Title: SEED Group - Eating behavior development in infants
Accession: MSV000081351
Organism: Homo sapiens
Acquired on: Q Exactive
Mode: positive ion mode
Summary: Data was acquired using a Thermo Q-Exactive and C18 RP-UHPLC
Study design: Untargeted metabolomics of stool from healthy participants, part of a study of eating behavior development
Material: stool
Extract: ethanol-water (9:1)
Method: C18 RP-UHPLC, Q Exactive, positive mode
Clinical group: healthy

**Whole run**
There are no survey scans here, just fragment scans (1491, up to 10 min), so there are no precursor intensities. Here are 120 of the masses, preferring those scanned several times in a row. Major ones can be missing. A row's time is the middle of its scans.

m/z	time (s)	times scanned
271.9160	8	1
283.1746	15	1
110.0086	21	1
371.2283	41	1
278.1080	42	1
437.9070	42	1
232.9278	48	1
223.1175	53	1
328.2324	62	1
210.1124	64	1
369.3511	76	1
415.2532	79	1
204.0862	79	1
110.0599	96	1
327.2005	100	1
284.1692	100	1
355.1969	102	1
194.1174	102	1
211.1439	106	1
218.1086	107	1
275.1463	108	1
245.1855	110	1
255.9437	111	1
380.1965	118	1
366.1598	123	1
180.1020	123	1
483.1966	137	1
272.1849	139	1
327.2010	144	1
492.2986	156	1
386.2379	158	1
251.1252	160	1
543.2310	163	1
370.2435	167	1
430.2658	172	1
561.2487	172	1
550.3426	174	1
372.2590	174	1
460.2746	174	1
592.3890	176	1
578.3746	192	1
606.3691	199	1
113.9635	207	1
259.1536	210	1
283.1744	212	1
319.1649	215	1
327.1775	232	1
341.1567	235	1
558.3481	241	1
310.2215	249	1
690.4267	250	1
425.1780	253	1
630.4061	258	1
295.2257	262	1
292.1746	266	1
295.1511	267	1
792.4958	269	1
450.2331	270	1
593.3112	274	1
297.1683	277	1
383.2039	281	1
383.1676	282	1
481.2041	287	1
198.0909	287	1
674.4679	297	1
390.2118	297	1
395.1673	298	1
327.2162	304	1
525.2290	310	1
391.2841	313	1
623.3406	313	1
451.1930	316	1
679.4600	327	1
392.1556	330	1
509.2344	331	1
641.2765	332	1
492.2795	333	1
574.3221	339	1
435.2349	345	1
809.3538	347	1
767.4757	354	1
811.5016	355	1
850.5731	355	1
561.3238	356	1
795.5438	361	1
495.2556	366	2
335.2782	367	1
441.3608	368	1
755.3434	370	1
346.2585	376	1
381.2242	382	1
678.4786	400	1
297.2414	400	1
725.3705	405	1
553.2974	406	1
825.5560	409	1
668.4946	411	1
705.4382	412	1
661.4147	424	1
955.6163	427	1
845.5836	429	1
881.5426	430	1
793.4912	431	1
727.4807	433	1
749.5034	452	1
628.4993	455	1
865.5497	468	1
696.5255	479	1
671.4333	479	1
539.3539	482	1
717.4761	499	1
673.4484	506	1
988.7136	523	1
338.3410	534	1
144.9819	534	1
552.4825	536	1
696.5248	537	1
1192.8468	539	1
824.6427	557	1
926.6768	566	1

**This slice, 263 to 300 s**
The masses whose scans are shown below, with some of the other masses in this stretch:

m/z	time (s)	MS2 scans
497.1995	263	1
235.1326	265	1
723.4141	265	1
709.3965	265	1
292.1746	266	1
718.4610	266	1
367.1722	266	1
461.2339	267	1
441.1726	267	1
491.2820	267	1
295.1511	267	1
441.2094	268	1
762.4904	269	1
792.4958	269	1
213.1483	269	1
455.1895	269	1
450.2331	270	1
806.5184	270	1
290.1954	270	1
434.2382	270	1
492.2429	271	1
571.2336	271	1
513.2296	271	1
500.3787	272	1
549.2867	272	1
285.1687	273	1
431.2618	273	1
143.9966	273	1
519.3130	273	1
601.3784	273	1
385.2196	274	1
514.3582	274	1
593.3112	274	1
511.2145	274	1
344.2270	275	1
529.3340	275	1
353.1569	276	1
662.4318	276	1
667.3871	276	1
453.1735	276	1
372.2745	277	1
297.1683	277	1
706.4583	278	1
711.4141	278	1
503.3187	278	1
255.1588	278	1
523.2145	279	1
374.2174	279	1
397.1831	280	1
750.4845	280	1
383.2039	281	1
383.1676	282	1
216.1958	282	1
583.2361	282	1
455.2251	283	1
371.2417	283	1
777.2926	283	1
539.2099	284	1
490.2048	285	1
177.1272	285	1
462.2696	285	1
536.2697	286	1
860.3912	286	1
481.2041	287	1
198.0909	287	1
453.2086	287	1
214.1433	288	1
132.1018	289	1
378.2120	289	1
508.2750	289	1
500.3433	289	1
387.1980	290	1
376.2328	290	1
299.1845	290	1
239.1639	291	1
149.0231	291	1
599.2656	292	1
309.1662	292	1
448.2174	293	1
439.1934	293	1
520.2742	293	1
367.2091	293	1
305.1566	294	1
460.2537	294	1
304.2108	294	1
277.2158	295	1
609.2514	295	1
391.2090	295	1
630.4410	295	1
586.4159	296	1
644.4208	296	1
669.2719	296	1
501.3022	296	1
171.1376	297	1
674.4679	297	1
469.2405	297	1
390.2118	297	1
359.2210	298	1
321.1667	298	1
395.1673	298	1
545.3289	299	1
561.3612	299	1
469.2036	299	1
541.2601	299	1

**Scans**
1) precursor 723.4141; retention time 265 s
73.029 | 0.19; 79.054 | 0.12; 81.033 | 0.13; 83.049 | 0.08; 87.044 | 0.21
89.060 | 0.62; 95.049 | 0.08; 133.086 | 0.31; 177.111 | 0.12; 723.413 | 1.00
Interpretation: Ion formula probably C33H64NaO15+. Another ion of the same compound would help confirm this.
Peak assignments:
- 723.413 precursor
- 177.111 C8H17O4+
- 95.049 C6H7O+
- 89.060 C4H9O2+
- 87.044 C4H7O2+
- 83.049 C5H7O+
- 81.033 C5H5O+
- 79.054 C6H7+
- 73.029 C3H5O2+

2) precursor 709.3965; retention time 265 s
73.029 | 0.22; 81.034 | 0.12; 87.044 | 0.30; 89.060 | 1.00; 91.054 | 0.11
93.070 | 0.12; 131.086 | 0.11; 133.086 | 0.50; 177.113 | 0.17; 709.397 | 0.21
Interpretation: Ion C32H62NaO15+, likely [M+Na]+ of C32H62O15; structure open. A better scan would help confirm this.
Peak assignments:
- 709.397 precursor
- 177.113 C8H17O4+
- 131.086 C10H11+
- 93.070 C7H9+
- 91.054 C7H7+
- 89.060 C4H9O2+
- 87.044 C4H7O2+
- 81.034 C5H5O+
- 73.029 C3H5O2+
Chance of each structure for C32H62O15 [M+Na]+:
- CCCCCCCC(=O)OCCOCCOCCOCCOCCOCCOCCOCCOCCOCCOCCOCC(=O)O 0.15
- CCCCC(CC)C(=O)OCCOCCOCCOCCOCCOCCOCCOCCOCCOCCOCCOCC(=O)O 0.11
- other 0.74

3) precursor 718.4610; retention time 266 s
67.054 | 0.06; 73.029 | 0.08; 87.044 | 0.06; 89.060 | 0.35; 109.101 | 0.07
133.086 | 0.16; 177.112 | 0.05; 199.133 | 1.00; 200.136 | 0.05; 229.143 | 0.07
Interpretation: Ion C33H68NO15+, likely [M+NH4]+ of C33H64O15; structure open.
Peak assignments:
- 229.143 C12H21O4+
- 199.133 C11H19O3+
- 177.112 C8H17O4+
- 109.101 C8H13+
- 89.060 C4H9O2+
- 87.044 C4H7O2+
- 73.029 C3H5O2+
- 67.054 C5H7+

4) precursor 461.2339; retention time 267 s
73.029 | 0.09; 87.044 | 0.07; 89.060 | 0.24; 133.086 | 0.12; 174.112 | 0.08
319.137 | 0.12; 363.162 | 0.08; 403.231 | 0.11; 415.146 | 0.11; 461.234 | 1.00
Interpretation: Ion formula probably C20H38NaO10+.
Peak assignments:
- 461.234 precursor
- 363.162 C14H28NaO9+ loss of C6H10O
- 319.137 C12H24NaO8+ loss of C8H14O2
- 89.060 C4H9O2+
- 87.044 C4H7O2+
- 73.029 C3H5O2+
Chance of each structure for C20H38O10 [M+Na]+:
- CCCCCC(=O)OCCOCCOCCOCCOCCOCCOCC(=O)O 0.24
- other 0.76

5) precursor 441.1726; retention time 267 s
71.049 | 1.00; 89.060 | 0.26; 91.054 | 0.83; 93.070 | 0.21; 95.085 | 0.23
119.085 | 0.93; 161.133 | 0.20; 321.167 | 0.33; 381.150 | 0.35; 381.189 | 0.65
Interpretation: Ion formula probably C19H30NaO10+. The call may need more than this one scan.
Peak assignments:
- 381.150 C17H26NaO8+ loss of C2H4O2
- 321.167 C16H26NaO5+ loss of C3H4O5
- 161.133 C12H17+
- 119.085 C9H11+
- 95.085 C7H11+
- 93.070 C7H9+
- 91.054 C7H7+
- 89.060 C4H9O2+
- 71.049 C4H7O+

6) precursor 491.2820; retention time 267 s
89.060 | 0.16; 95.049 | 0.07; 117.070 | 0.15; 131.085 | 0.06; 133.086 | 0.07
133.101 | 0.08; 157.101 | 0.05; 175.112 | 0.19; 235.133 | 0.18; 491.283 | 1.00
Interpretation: Ion C22H44NaO10+, likely [M+Na]+ of C22H44O10; structure open. Another ion of the same compound would help confirm this.
Peak assignments:
- 491.283 precursor
- 235.133 C14H19O3+
- 175.112 C12H15O+
- 157.101 C12H13+
- 131.085 C10H11+
- 117.070 C9H9+
- 95.049 C6H7O+
- 89.060 C4H9O2+

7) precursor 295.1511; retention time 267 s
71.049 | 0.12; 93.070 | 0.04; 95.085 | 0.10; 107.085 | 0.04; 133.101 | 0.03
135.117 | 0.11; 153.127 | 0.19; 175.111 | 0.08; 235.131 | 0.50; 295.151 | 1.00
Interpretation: Ion C14H24NaO5+, likely [M+Na]+ of C14H24O5; structure open. A better scan would help confirm this.
Peak assignments:
- 295.151 precursor
- 235.131 C12H20NaO3+ loss of C2H4O2
- 175.111 C12H15O+
- 153.127 C10H17O+ loss of C4H7NaO4
- 135.117 C10H15+ loss of C4H9NaO5
- 107.085 C8H11+ loss of C6H13NaO5
- 95.085 C7H11+
- 93.070 C7H9+
- 71.049 C4H7O+

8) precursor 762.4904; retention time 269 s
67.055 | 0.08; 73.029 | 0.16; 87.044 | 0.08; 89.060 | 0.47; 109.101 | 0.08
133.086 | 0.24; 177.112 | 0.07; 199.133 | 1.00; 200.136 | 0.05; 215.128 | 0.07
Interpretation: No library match. No formula scored well. Fragments with one fitting formula: 109.101 C8H13+, 89.060 C4H9O2+, 87.044 C4H7O2+, 73.029 C3H5O2+, 67.055 C5H7+. Often a marker: 89.060 (polyethylene glycol unit); isomers are possible.

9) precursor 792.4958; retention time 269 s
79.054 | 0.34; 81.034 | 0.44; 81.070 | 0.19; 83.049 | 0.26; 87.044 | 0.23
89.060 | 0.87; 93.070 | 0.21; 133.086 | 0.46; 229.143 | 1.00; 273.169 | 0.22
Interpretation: Ion C36H74NO17+, likely [M+NH4]+ of C36H70O17; structure open.
Peak assignments:
- 273.169 C14H25O5+
- 229.143 C12H21O4+
- 93.070 C7H9+
- 89.060 C4H9O2+
- 87.044 C4H7O2+
- 83.049 C5H7O+
- 81.070 C6H9+
- 81.034 C5H5O+
- 79.054 C6H7+
Chance of each structure for C36H70O17 [M+NH4]+:
- O=C(O)CCCCCCCCC(=O)OCCOCCOCCOCCOCCOCCOCCOCCOCCOCCOCCOCCOCCO (in silico) 0.10
- other 0.90

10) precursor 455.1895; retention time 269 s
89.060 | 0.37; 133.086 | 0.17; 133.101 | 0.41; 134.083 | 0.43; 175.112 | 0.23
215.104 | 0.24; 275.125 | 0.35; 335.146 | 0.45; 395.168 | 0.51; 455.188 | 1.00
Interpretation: Ion C20H32NaO10+, likely [M+Na]+ of C20H32O10; structure open.
Peak assignments:
- 455.188 precursor
- 395.168 C18H28NaO8+ loss of C2H4O2
- 335.146 C16H24NaO6+ loss of C4H8O4
- 275.125 C14H20NaO4+ loss of C6H12O6
- 215.104 C12H16NaO2+
- 175.112 C12H15O+
- 89.060 C4H9O2+
Chance of each structure for C20H32O10 [M+Na]+:
- 5,6,7,8-tetraacetyloxydodecanoic acid, CCCCC(OC(C)=O)C(OC(C)=O)C(OC(C)=O)C(CCCC(=O)O)OC(C)=O 0.20
- other 0.80

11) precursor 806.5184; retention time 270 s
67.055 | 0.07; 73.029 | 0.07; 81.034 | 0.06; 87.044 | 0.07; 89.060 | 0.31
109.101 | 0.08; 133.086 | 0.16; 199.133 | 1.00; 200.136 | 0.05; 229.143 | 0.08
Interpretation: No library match. No formula scored well. Fragments with one fitting formula: 109.101 C8H13+, 89.060 C4H9O2+, 87.044 C4H7O2+, 73.029 C3H5O2+, 67.055 C5H7+. Often a marker: 89.060 (polyethylene glycol unit); isomers are possible.

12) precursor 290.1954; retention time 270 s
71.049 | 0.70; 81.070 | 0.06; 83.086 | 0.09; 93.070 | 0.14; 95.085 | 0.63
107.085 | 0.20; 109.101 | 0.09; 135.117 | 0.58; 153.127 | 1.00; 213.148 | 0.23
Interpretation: Appears at about the same time as scan 7, and together they fit one molecule, C14H24O5, as [M+Na]+ there and [M+NH4]+ here. The ion is then C14H28NO5+.
Peak assignments:
- 213.148 C12H21O3+ loss of C2H7NO2
- 153.127 C10H17O+ loss of C4H11NO4
- 135.117 C10H15+
- 109.101 C8H13+ loss of C6H15NO5
- 107.085 C8H11+
- 95.085 C7H11+ loss of C7H17NO5
- 93.070 C7H9+
- 83.086 C6H11+
- 81.070 C6H9+
- 71.049 C4H7O+

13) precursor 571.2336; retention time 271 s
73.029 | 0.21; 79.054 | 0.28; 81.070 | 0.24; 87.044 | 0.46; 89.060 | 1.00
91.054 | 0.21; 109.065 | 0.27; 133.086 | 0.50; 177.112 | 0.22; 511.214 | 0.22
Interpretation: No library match. No formula scored well. Losses from the precursor: C2H4O2 to 511.214. Fragments with one fitting formula: 91.054 C7H7+, 89.060 C4H9O2+, 87.044 C4H7O2+, 81.070 C6H9+, 79.054 C6H7+, 73.029 C3H5O2+. Often a marker: 91.054 (benzyl or tropylium), 89.060 (polyethylene glycol unit); isomers are possible.

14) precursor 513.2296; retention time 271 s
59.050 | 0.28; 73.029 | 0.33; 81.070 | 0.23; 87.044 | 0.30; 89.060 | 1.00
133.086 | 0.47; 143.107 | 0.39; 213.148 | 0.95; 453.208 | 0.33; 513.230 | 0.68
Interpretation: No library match. Candidate ion formulas, none certain: C20H37N2O13+ 0.12. Losses from the precursor: C2H4O2 to 453.208. Fragments with one fitting formula: 89.060 C4H9O2+, 87.044 C4H7O2+, 81.070 C6H9+, 73.029 C3H5O2+, 59.050 C3H7O+. Often a marker: 89.060 (polyethylene glycol unit); isomers are possible.

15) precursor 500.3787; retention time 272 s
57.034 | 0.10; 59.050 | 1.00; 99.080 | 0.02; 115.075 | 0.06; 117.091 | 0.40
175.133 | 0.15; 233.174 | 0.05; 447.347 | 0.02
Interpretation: [M+NH4]+ of C24H50O9, probably PPG (8), CC(O)COC(C)COC(C)COC(C)COC(C)COC(C)COC(C)COC(C)CO. Likely class: Organooxygen compounds.
Peak assignments:
- 233.174 C12H25O4+
- 175.133 C9H19O3+
- 117.091 C6H13O2+
- 115.075 C6H11O2+
- 59.050 C3H7O+
- 57.034 C3H5O+
Chance of each structure for C24H50O9 [M+NH4]+:
- PPG (8), CC(O)COC(C)COC(C)COC(C)COC(C)COC(C)COC(C)COC(C)CO 0.72
- CC(O)COC(C)COC(C)COC(C)COCC(C)OCC(C)OCC(C)OCC(C)O 0.06
- other 0.22

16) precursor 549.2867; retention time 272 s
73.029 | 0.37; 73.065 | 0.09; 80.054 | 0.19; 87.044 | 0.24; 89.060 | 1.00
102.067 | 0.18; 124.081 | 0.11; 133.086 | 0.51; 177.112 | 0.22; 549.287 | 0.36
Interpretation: [M+Na]+ of C24H46O12; best candidate, uncertain: CCCCCC(=O)OCCOCCOCCOCCOCCOCCOCCOCCOCC(=O)O. Another ion of the same compound would help confirm this.
Peak assignments:
- 549.287 precursor
- 177.112 C8H17O4+
- 89.060 C4H9O2+
- 87.044 C4H7O2+
- 73.065 C4H9O+
- 73.029 C3H5O2+

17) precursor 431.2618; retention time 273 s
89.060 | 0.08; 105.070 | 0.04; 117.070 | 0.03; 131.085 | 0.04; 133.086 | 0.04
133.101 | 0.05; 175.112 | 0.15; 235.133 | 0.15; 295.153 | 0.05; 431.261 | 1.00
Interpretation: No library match. Candidate ion formulas, none certain: C22H39O8+ 0.35. Fragments with one fitting formula: 131.085 C10H11+, 117.070 C9H9+, 105.070 C8H9+, 89.060 C4H9O2+. Often a marker: 89.060 (polyethylene glycol unit); isomers are possible.

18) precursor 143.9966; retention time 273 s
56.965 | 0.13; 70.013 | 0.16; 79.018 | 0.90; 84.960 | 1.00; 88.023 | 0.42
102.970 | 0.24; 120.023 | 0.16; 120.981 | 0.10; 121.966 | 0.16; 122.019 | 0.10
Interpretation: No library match. No formula scored well. Fragments with one fitting formula: 79.018 C5H3O+.

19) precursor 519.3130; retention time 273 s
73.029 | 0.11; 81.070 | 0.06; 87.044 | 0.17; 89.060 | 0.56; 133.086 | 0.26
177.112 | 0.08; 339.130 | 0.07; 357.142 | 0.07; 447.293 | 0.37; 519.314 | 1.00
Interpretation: Ion C24H48NaO10+, likely [M+Na]+ of C24H48O10; structure open.
Peak assignments:
- 519.314 precursor
- 177.112 C8H17O4+
- 89.060 C4H9O2+
- 87.044 C4H7O2+
- 81.070 C6H9+
- 73.029 C3H5O2+
Chance of each structure for C24H48O10 [M+Na]+:
- CCCCCCCOCCOCCOCCOCCOCCOCCOCCOCCC(=O)O 0.28
- CCCCCCCCCCCC(=O)OCC(O)COCC(O)COCC(O)COCC(O)CO 0.05
- CCCCCCC(OCC(O)CO)C(O)C(O)C(CCCCCCCC(=O)O)OCC(O)CO 0.04
- other 0.63

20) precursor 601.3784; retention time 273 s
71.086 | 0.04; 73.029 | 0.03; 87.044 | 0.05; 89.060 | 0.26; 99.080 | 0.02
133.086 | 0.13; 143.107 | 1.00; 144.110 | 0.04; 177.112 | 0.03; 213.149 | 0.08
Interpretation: Ion formula probably C28H57O13+.
Peak assignments:
- 213.149 C12H21O3+
- 143.107 C8H15O2+
- 89.060 C4H9O2+
- 87.044 C4H7O2+

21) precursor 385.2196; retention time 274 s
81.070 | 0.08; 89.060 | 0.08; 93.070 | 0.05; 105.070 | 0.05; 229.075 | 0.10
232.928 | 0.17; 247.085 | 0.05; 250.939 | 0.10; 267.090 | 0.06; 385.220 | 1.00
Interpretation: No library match. No formula scored well. Fragments with one fitting formula: 105.070 C8H9+, 93.070 C7H9+, 89.060 C4H9O2+, 81.070 C6H9+. Often a marker: 89.060 (polyethylene glycol unit); isomers are possible.

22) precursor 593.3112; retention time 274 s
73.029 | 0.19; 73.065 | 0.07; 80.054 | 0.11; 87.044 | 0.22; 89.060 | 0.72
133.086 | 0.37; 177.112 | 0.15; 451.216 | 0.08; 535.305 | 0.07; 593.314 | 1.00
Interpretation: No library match. No formula scored well. Fragments with one fitting formula: 89.060 C4H9O2+, 87.044 C4H7O2+, 73.065 C4H9O+, 73.029 C3H5O2+. Often a marker: 89.060 (polyethylene glycol unit); isomers are possible.

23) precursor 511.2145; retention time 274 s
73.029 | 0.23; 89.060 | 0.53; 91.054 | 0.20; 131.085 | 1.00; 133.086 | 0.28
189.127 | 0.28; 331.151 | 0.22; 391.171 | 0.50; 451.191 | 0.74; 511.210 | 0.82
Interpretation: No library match. Candidate ion formulas, none certain: C20H35N2O13+ 0.09. Losses from the precursor: C6H12O6 to 331.151. Fragments with one fitting formula: 131.085 C10H11+, 91.054 C7H7+, 89.060 C4H9O2+, 73.029 C3H5O2+. Often a marker: 91.054 (benzyl or tropylium), 89.060 (polyethylene glycol unit); isomers are possible.

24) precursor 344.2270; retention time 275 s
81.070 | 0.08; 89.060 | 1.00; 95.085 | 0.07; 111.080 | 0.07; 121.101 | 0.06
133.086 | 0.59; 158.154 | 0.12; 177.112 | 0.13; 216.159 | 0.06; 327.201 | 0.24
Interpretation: [M+NH4]+ of C14H30O8, probably heptaethylene glycol, OCCOCCOCCOCCOCCOCCOCCO. Likely class: Organooxygen compounds.
Peak assignments:
- 327.201 C14H31O8+ loss of NH3
- 216.159 C11H22NO3+
- 177.112 C8H17O4+ (*CCOCCOCCOCCO)
- 158.154 C9H20NO+
- 121.101 C9H13+
- 111.080 C7H11O+
- 95.085 C7H11+
- 89.060 C4H9O2+ (*CCOCCO)
- 81.070 C6H9+
Chance of each structure for C14H30O8 [M+NH4]+:
- heptaethylene glycol, OCCOCCOCCOCCOCCOCCOCCO 0.89
- other 0.11

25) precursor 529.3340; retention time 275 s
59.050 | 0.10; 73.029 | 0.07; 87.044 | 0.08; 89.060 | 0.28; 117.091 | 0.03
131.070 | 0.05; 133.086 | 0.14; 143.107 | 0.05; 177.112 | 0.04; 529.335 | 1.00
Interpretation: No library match. Candidate ion formulas, none certain: C28H49O9+ 0.21. Fragments with one fitting formula: 143.107 C8H15O2+, 117.091 C6H13O2+, 89.060 C4H9O2+, 87.044 C4H7O2+, 73.029 C3H5O2+, 59.050 C3H7O+. Often a marker: 89.060 (polyethylene glycol unit); isomers are possible.

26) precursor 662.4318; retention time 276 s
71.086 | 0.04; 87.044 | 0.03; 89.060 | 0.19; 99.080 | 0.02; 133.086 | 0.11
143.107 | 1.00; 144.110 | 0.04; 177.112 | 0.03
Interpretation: [M+NH4]+ of C30H60O14, probably CCCCCC(=O)OCCOCCOCCOCCOCCOCCOCCOCCOCCOCCOCCOCCO. Likely class: Fatty Acyls.
Peak assignments:
- 143.107 C8H15O2+ (*CCOC(=O)CCCCC)
- 89.060 C4H9O2+ (*CCOCCO)
Chance of each structure for C30H60O14 [M+NH4]+:
- CCCCCC(=O)OCCOCCOCCOCCOCCOCCOCCOCCOCCOCCOCCOCCO 0.74
- other 0.26

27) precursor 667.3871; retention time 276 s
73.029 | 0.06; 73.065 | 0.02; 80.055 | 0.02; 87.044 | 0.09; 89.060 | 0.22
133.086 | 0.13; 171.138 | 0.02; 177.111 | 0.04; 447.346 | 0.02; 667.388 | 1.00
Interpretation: Elutes with scan 26, and together they fit one molecule, C30H60O14, as [M+NH4]+ there and [M+Na]+ here. [M+Na]+ of C30H60O14; best candidate, uncertain: CCCCCC(=O)OCCOCCOCCOCCOCCOCCOCCOCCOCCOCCOCCOCCO. Likely class: Fatty Acyls. Another ion of the same compound would help confirm this.
Peak assignments:
- 667.388 precursor
- 447.346 C28H47O4+
- 177.111 C8H17O4+
- 171.138 C10H19O2+
- 89.060 C4H9O2+
- 87.044 C4H7O2+
- 73.065 C4H9O+
- 73.029 C3H5O2+

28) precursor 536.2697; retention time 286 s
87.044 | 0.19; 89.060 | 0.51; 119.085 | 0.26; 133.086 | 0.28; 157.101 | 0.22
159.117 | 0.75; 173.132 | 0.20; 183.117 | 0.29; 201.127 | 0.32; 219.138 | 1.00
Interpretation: Ion C24H42NO12+, likely [M+NH4]+ of C24H38O12; structure open.
Peak assignments:
- 219.138 C14H19O2+
- 201.127 C14H17O+
- 183.117 C14H15+
- 173.132 C13H17+
- 159.117 C12H15+
- 157.101 C12H13+
- 119.085 C9H11+
- 89.060 C4H9O2+
- 87.044 C4H7O2+

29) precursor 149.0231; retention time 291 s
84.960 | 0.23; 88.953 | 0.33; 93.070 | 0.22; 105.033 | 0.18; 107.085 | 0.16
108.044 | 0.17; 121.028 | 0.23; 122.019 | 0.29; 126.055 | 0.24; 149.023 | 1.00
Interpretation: The ion is C8H5O3+. A better scan would help confirm this. Some main peaks are unassigned, so the spectrum may be mixed.

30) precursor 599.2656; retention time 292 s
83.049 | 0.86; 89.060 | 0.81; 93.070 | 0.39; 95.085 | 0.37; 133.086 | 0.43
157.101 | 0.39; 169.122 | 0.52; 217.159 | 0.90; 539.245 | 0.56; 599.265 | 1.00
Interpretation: Ion formula probably C27H44NaO13+. Another ion of the same compound would help confirm this.
Peak assignments:
- 599.265 precursor
- 539.245 C25H40NaO11+ loss of C2H4O2
- 217.159 C15H21O+
- 169.122 C10H17O2+
- 157.101 C12H13+
- 95.085 C7H11+
- 93.070 C7H9+
- 89.060 C4H9O2+
- 83.049 C5H7O+

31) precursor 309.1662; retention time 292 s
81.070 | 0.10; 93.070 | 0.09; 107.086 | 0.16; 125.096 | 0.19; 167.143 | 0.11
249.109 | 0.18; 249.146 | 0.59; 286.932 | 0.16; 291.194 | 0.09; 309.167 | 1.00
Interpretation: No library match. No formula scored well. Losses from the precursor: C2H4O2 to 249.146. Fragments with one fitting formula: 107.086 C8H11+, 93.070 C7H9+, 81.070 C6H9+.

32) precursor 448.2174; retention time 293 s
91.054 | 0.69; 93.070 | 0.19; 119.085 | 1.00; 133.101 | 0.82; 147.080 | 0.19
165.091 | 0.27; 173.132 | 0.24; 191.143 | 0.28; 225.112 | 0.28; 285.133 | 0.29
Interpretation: Ion C20H34NO10+, likely [M+NH4]+ of C20H30O10; structure open.
Peak assignments:
- 285.133 C14H21O6+ loss of C6H13NO4
- 225.112 C12H17O4+
- 191.143 C13H19O+
- 173.132 C13H17+
- 165.091 C10H13O2+
- 147.080 C10H11O+
- 119.085 C9H11+
- 93.070 C7H9+
- 91.054 C7H7+
Chance of each structure for C20H30O10 [M+NH4]+:
- CC(=O)OC(C)CC(CC(CC1CC(OC(C)=O)CC(=O)O1)OC(C)=O)OC(C)=O 0.29
- CC(=O)OCC1C(COC(C)=O)C(COC(C)=O)C(COC(C)=O)C1COC(C)=O 0.03
- other 0.68

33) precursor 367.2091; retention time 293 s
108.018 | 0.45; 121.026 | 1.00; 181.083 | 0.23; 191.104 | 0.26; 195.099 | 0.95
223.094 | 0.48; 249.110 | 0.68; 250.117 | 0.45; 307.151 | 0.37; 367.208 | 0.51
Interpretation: Ion formula probably C18H32NaO6+. A better scan would help confirm this.
Peak assignments:
- 367.208 precursor
- 307.151 C15H24NaO5+ loss of C3H8O
- 249.110 C12H18NaO4+ loss of C6H14O2
- 223.094 C10H16NaO4+ loss of C8H16O2
- 195.099 C9H16NaO3+ loss of C9H16O3
- 191.104 C10H16NaO2+ loss of C8H16O4
- 181.083 C8H14NaO3+ loss of C10H18O3
- 121.026 C5H6NaO2+

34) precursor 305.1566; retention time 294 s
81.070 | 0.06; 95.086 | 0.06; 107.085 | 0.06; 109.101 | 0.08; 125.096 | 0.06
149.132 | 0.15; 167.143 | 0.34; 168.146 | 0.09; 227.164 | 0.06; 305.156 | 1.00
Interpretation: [M+Na]+ of C12H26O7; best candidate, uncertain: Hexaethylene glycol, OCCOCCOCCOCCOCCOCCO. Another ion of the same compound would help confirm this.
Peak assignments:
- 305.156 precursor
- 167.143 C11H19O+
- 149.132 C11H17+
- 125.096 C8H13O+
- 109.101 C8H13+
- 107.085 C8H11+
- 95.086 C7H11+
- 81.070 C6H9+

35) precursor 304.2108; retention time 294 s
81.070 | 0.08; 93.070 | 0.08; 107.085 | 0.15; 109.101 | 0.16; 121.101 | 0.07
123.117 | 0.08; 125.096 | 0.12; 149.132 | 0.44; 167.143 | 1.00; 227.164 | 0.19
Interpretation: Ion C15H30NO5+, likely [M+NH4]+ of C15H26O5; structure open.
Peak assignments:
- 227.164 C13H23O3+ loss of C2H7NO2
- 167.143 C11H19O+ loss of C4H11NO4
- 149.132 C11H17+
- 125.096 C8H13O+ loss of C7H17NO4
- 123.117 C9H15+ loss of C6H15NO5
- 121.101 C9H13+
- 109.101 C8H13+ loss of C7H17NO5
- 107.085 C8H11+
- 93.070 C7H9+
- 81.070 C6H9+

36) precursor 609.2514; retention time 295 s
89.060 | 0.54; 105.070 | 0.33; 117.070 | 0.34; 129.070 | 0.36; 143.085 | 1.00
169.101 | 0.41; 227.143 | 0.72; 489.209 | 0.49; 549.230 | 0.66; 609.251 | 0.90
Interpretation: Ion C28H42NaO13+, likely [M+Na]+ of C28H42O13; structure open.
Peak assignments:
- 609.251 precursor
- 549.230 C26H38NaO11+ loss of C2H4O2
- 227.143 C16H19O+
- 169.101 C13H13+
- 143.085 C11H11+
- 129.070 C10H9+
- 117.070 C9H9+
- 105.070 C8H9+
- 89.060 C4H9O2+

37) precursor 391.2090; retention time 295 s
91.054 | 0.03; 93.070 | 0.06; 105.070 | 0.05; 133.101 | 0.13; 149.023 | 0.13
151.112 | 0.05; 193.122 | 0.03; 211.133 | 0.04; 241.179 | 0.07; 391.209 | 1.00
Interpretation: Ion formula probably C20H32NaO6+. A better scan would help confirm this.
Peak assignments:
- 391.209 precursor
- 241.179 C14H25O3+ loss of C6H7NaO3
- 211.133 C12H19O3+ loss of C8H13NaO3
- 193.122 C12H17O2+ loss of C8H15NaO4
- 151.112 C10H15O+
- 149.023 C8H5O3+
- 105.070 C8H9+
- 93.070 C7H9+
- 91.054 C7H7+

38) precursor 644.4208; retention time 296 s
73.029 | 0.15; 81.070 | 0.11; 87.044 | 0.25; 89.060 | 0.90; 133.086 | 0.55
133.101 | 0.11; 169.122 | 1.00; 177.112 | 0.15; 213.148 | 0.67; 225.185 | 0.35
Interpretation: Ion C30H62NO13+, likely [M+NH4]+ of C30H58O13; structure open.
Peak assignments:
- 225.185 C14H25O2+
- 213.148 C12H21O3+
- 177.112 C8H17O4+
- 169.122 C10H17O2+
- 89.060 C4H9O2+
- 87.044 C4H7O2+
- 81.070 C6H9+
- 73.029 C3H5O2+

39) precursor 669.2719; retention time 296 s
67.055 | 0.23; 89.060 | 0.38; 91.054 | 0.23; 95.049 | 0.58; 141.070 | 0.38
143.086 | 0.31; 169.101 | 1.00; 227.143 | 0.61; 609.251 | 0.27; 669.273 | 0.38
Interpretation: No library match. Candidate ion formulas, none certain: C32H45O15+ 0.31. Losses from the precursor: C2H4O2 to 609.251. Fragments with one fitting formula: 169.101 C13H13+, 143.086 C11H11+, 141.070 C11H9+, 91.054 C7H7+, 89.060 C4H9O2+, 67.055 C5H7+. Often a marker: 91.054 (benzyl or tropylium), 89.060 (polyethylene glycol unit); isomers are possible.

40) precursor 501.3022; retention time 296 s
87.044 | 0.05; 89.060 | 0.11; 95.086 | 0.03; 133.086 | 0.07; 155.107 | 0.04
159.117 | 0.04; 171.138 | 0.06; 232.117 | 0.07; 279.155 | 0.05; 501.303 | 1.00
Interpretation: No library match. No formula scored well. Fragments with one fitting formula: 159.117 C12H15+, 95.086 C7H11+, 89.060 C4H9O2+, 87.044 C4H7O2+. Often a marker: 89.060 (polyethylene glycol unit); isomers are possible.

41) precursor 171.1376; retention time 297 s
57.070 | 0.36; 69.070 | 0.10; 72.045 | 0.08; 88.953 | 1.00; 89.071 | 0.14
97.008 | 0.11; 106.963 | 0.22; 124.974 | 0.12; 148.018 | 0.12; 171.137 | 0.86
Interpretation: The ion is C10H19O2+. May be an in-source fragment. Some main peaks are unassigned, so the spectrum may be mixed.

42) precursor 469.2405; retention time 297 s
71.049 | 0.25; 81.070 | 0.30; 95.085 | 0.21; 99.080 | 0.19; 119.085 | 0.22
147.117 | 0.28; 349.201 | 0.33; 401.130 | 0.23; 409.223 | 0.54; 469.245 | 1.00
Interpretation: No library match. Candidate ion formulas, none certain: C24H37O9+ 0.24. Fragments with one fitting formula: 147.117 C11H15+, 119.085 C9H11+, 95.085 C7H11+, 81.070 C6H9+, 71.049 C4H7O+.

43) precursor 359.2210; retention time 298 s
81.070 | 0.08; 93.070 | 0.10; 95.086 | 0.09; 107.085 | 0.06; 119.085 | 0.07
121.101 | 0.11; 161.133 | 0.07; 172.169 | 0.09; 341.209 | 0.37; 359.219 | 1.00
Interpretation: The ion is C22H31O4+.
Peak assignments:
- 359.219 precursor
- 161.133 C12H17+ loss of C10H14O4
- 121.101 C9H13+
- 119.085 C9H11+
- 107.085 C8H11+
- 95.086 C7H11+
- 93.070 C7H9+
- 81.070 C6H9+
Chance of each structure for C22H30O4 [M+H]+:
- delta(9)-Tetrahydrocannabinolic acid, CCCCCc1cc2c(c(O)c1C(=O)O)C1C=C(C)CCC1C(C)(C)O2 0.12
- other 0.88

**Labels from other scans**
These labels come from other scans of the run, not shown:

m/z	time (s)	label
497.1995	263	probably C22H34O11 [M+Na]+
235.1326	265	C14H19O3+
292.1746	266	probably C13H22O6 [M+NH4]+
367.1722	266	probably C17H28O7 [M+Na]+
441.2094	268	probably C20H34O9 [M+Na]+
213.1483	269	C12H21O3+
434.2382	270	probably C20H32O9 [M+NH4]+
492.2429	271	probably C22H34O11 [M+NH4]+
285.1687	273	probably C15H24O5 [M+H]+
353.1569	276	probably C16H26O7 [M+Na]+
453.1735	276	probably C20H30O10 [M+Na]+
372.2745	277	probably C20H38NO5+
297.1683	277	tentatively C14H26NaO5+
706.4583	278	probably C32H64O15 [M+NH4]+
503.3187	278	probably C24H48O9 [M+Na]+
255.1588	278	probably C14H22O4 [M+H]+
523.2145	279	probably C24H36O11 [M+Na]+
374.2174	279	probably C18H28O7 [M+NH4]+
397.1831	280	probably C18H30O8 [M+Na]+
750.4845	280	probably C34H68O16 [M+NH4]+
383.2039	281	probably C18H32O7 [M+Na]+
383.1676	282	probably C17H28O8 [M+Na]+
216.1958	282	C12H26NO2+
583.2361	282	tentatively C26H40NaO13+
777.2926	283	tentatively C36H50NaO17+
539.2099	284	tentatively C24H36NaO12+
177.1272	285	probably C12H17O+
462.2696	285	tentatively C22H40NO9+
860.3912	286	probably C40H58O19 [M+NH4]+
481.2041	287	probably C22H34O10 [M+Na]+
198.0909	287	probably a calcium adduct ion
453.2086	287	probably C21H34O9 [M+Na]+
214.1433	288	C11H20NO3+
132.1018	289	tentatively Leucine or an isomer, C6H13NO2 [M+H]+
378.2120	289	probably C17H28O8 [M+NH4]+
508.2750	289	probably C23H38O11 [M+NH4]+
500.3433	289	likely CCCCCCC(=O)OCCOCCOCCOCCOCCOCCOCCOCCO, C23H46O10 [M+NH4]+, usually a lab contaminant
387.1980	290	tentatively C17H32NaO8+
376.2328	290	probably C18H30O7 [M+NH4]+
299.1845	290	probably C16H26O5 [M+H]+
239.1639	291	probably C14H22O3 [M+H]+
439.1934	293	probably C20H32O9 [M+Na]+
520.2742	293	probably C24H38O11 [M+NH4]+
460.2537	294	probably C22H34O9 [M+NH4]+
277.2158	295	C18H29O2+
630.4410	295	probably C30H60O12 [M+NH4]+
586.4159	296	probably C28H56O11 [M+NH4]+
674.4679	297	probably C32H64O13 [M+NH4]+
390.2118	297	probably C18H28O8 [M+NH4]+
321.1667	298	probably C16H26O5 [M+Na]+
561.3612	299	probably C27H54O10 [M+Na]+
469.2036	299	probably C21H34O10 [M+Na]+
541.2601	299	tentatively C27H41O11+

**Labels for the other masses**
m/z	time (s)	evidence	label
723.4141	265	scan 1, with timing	probably [M+Na]+ of the molecule that gives 718.4610 (C33H64O15), in a PEG-type series, so probably a contaminant
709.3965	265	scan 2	probably C32H62O15 [M+Na]+
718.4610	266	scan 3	probably C33H64O15 [M+NH4]+, in a PEG-type series, so probably a contaminant
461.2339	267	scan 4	tentatively C20H38NaO10+
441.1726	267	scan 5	tentatively C19H30NaO10+
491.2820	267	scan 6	probably C22H44O10 [M+Na]+
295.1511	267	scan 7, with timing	probably [M+Na]+ of the molecule that gives 290.1954 (C14H24O5)
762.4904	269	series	probably a PEG-type polymer or detergent, in a series 44.026 Da apart in neutral mass
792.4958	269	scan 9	probably C36H70O17 [M+NH4]+
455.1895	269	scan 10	probably C20H32O10 [M+Na]+
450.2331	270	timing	probably [M+NH4]+ of the molecule that gives 455.1895 (C20H32O10)
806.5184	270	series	probably a PEG-type polymer or detergent, in a series 44.026 Da apart in neutral mass
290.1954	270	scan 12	probably C14H24O5 [M+NH4]+
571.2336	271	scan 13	unlabelled
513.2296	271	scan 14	unlabelled
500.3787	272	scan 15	likely PPG (8), C24H50O9 [M+NH4]+, usually a lab contaminant
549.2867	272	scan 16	tentatively CCCCCC(=O)OCCOCCOCCOCCOCCOCCOCCOCCOCC(=O)O, C24H46O12 [M+Na]+, usually a lab contaminant
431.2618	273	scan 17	unlabelled
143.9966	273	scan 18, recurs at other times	unlabelled (perhaps background, or a peak's tail)
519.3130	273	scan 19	probably C24H48O10 [M+Na]+
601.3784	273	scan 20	tentatively C28H57O13+
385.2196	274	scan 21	unlabelled
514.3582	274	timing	probably [M+NH4]+ of the molecule that gives 519.3130 (C24H48O10)
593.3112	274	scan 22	unlabelled
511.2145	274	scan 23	unlabelled
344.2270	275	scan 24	likely heptaethylene glycol, C14H30O8 [M+NH4]+, usually a lab contaminant
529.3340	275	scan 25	unlabelled
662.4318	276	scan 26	likely CCCCCC(=O)OCCOCCOCCOCCOCCOCCOCCOCCOCCOCCOCCOCCO, C30H60O14 [M+NH4]+, usually a lab contaminant
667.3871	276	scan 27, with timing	probably [M+Na]+ of the molecule that gives 662.4318 (C30H60O14), usually a lab contaminant
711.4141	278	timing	probably [M+Na]+ of the molecule that gives 706.4583 (C32H64O15)
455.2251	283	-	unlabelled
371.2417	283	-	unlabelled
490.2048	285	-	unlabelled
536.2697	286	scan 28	probably C24H38O12 [M+NH4]+
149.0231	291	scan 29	probably C8H5O3+ (the spectrum may be mixed)
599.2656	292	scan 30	tentatively C27H44NaO13+
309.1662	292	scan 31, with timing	probably [M+Na]+ of the molecule that gives 304.2108 (C15H26O5)
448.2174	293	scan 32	probably C20H30O10 [M+NH4]+
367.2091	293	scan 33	tentatively C18H32NaO6+
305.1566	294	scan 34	tentatively Hexaethylene glycol, C12H26O7 [M+Na]+, usually a lab contaminant
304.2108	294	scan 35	probably C15H26O5 [M+NH4]+
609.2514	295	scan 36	probably C28H42O13 [M+Na]+
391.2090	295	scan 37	tentatively C20H32NaO6+
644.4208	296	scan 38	probably C30H58O13 [M+NH4]+
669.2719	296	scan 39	unlabelled
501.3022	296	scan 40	unlabelled
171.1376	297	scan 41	probably C10H19O2+ (the spectrum may be mixed)
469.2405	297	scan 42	unlabelled
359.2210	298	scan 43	C22H31O4+
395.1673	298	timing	probably [M+Na]+ of the molecule that gives 390.2118 (C18H28O8)
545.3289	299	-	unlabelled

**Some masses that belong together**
- At 266 s, 2 masses probably come from one molecule, C33H64O15, in a PEG-type series, so probably a contaminant: 718.4610 [M+NH4]+ and 723.4141 [M+Na]+.
- At 269 s, 2 masses probably come from one molecule, C20H32O10: 455.1895 [M+Na]+ and 450.2331 [M+NH4]+.
- At 270 s, 2 masses probably come from one molecule, C14H24O5: 290.1954 [M+NH4]+ and 295.1511 [M+Na]+.
- At 273 s, 2 masses probably come from one molecule, C24H48O10: 519.3130 [M+Na]+ and 514.3582 [M+NH4]+.
- At 276 s, 2 masses probably come from one molecule, likely CCCCCC(=O)OCCOCCOCCOCCOCCOCCOCCOCCOCCOCCOCCOCCO (C30H60O14), usually a lab contaminant: 662.4318 [M+NH4]+ and 667.3871 [M+Na]+.
- At 278 s, 2 masses probably come from one molecule, C32H64O15: 706.4583 [M+NH4]+ and 711.4141 [M+Na]+.
- At 294 s, 2 masses probably come from one molecule, C15H26O5: 304.2108 [M+NH4]+ and 309.1662 [M+Na]+.
- At 297 s, 2 masses probably come from one molecule, C18H28O8: 390.2118 [M+NH4]+ and 395.1673 [M+Na]+.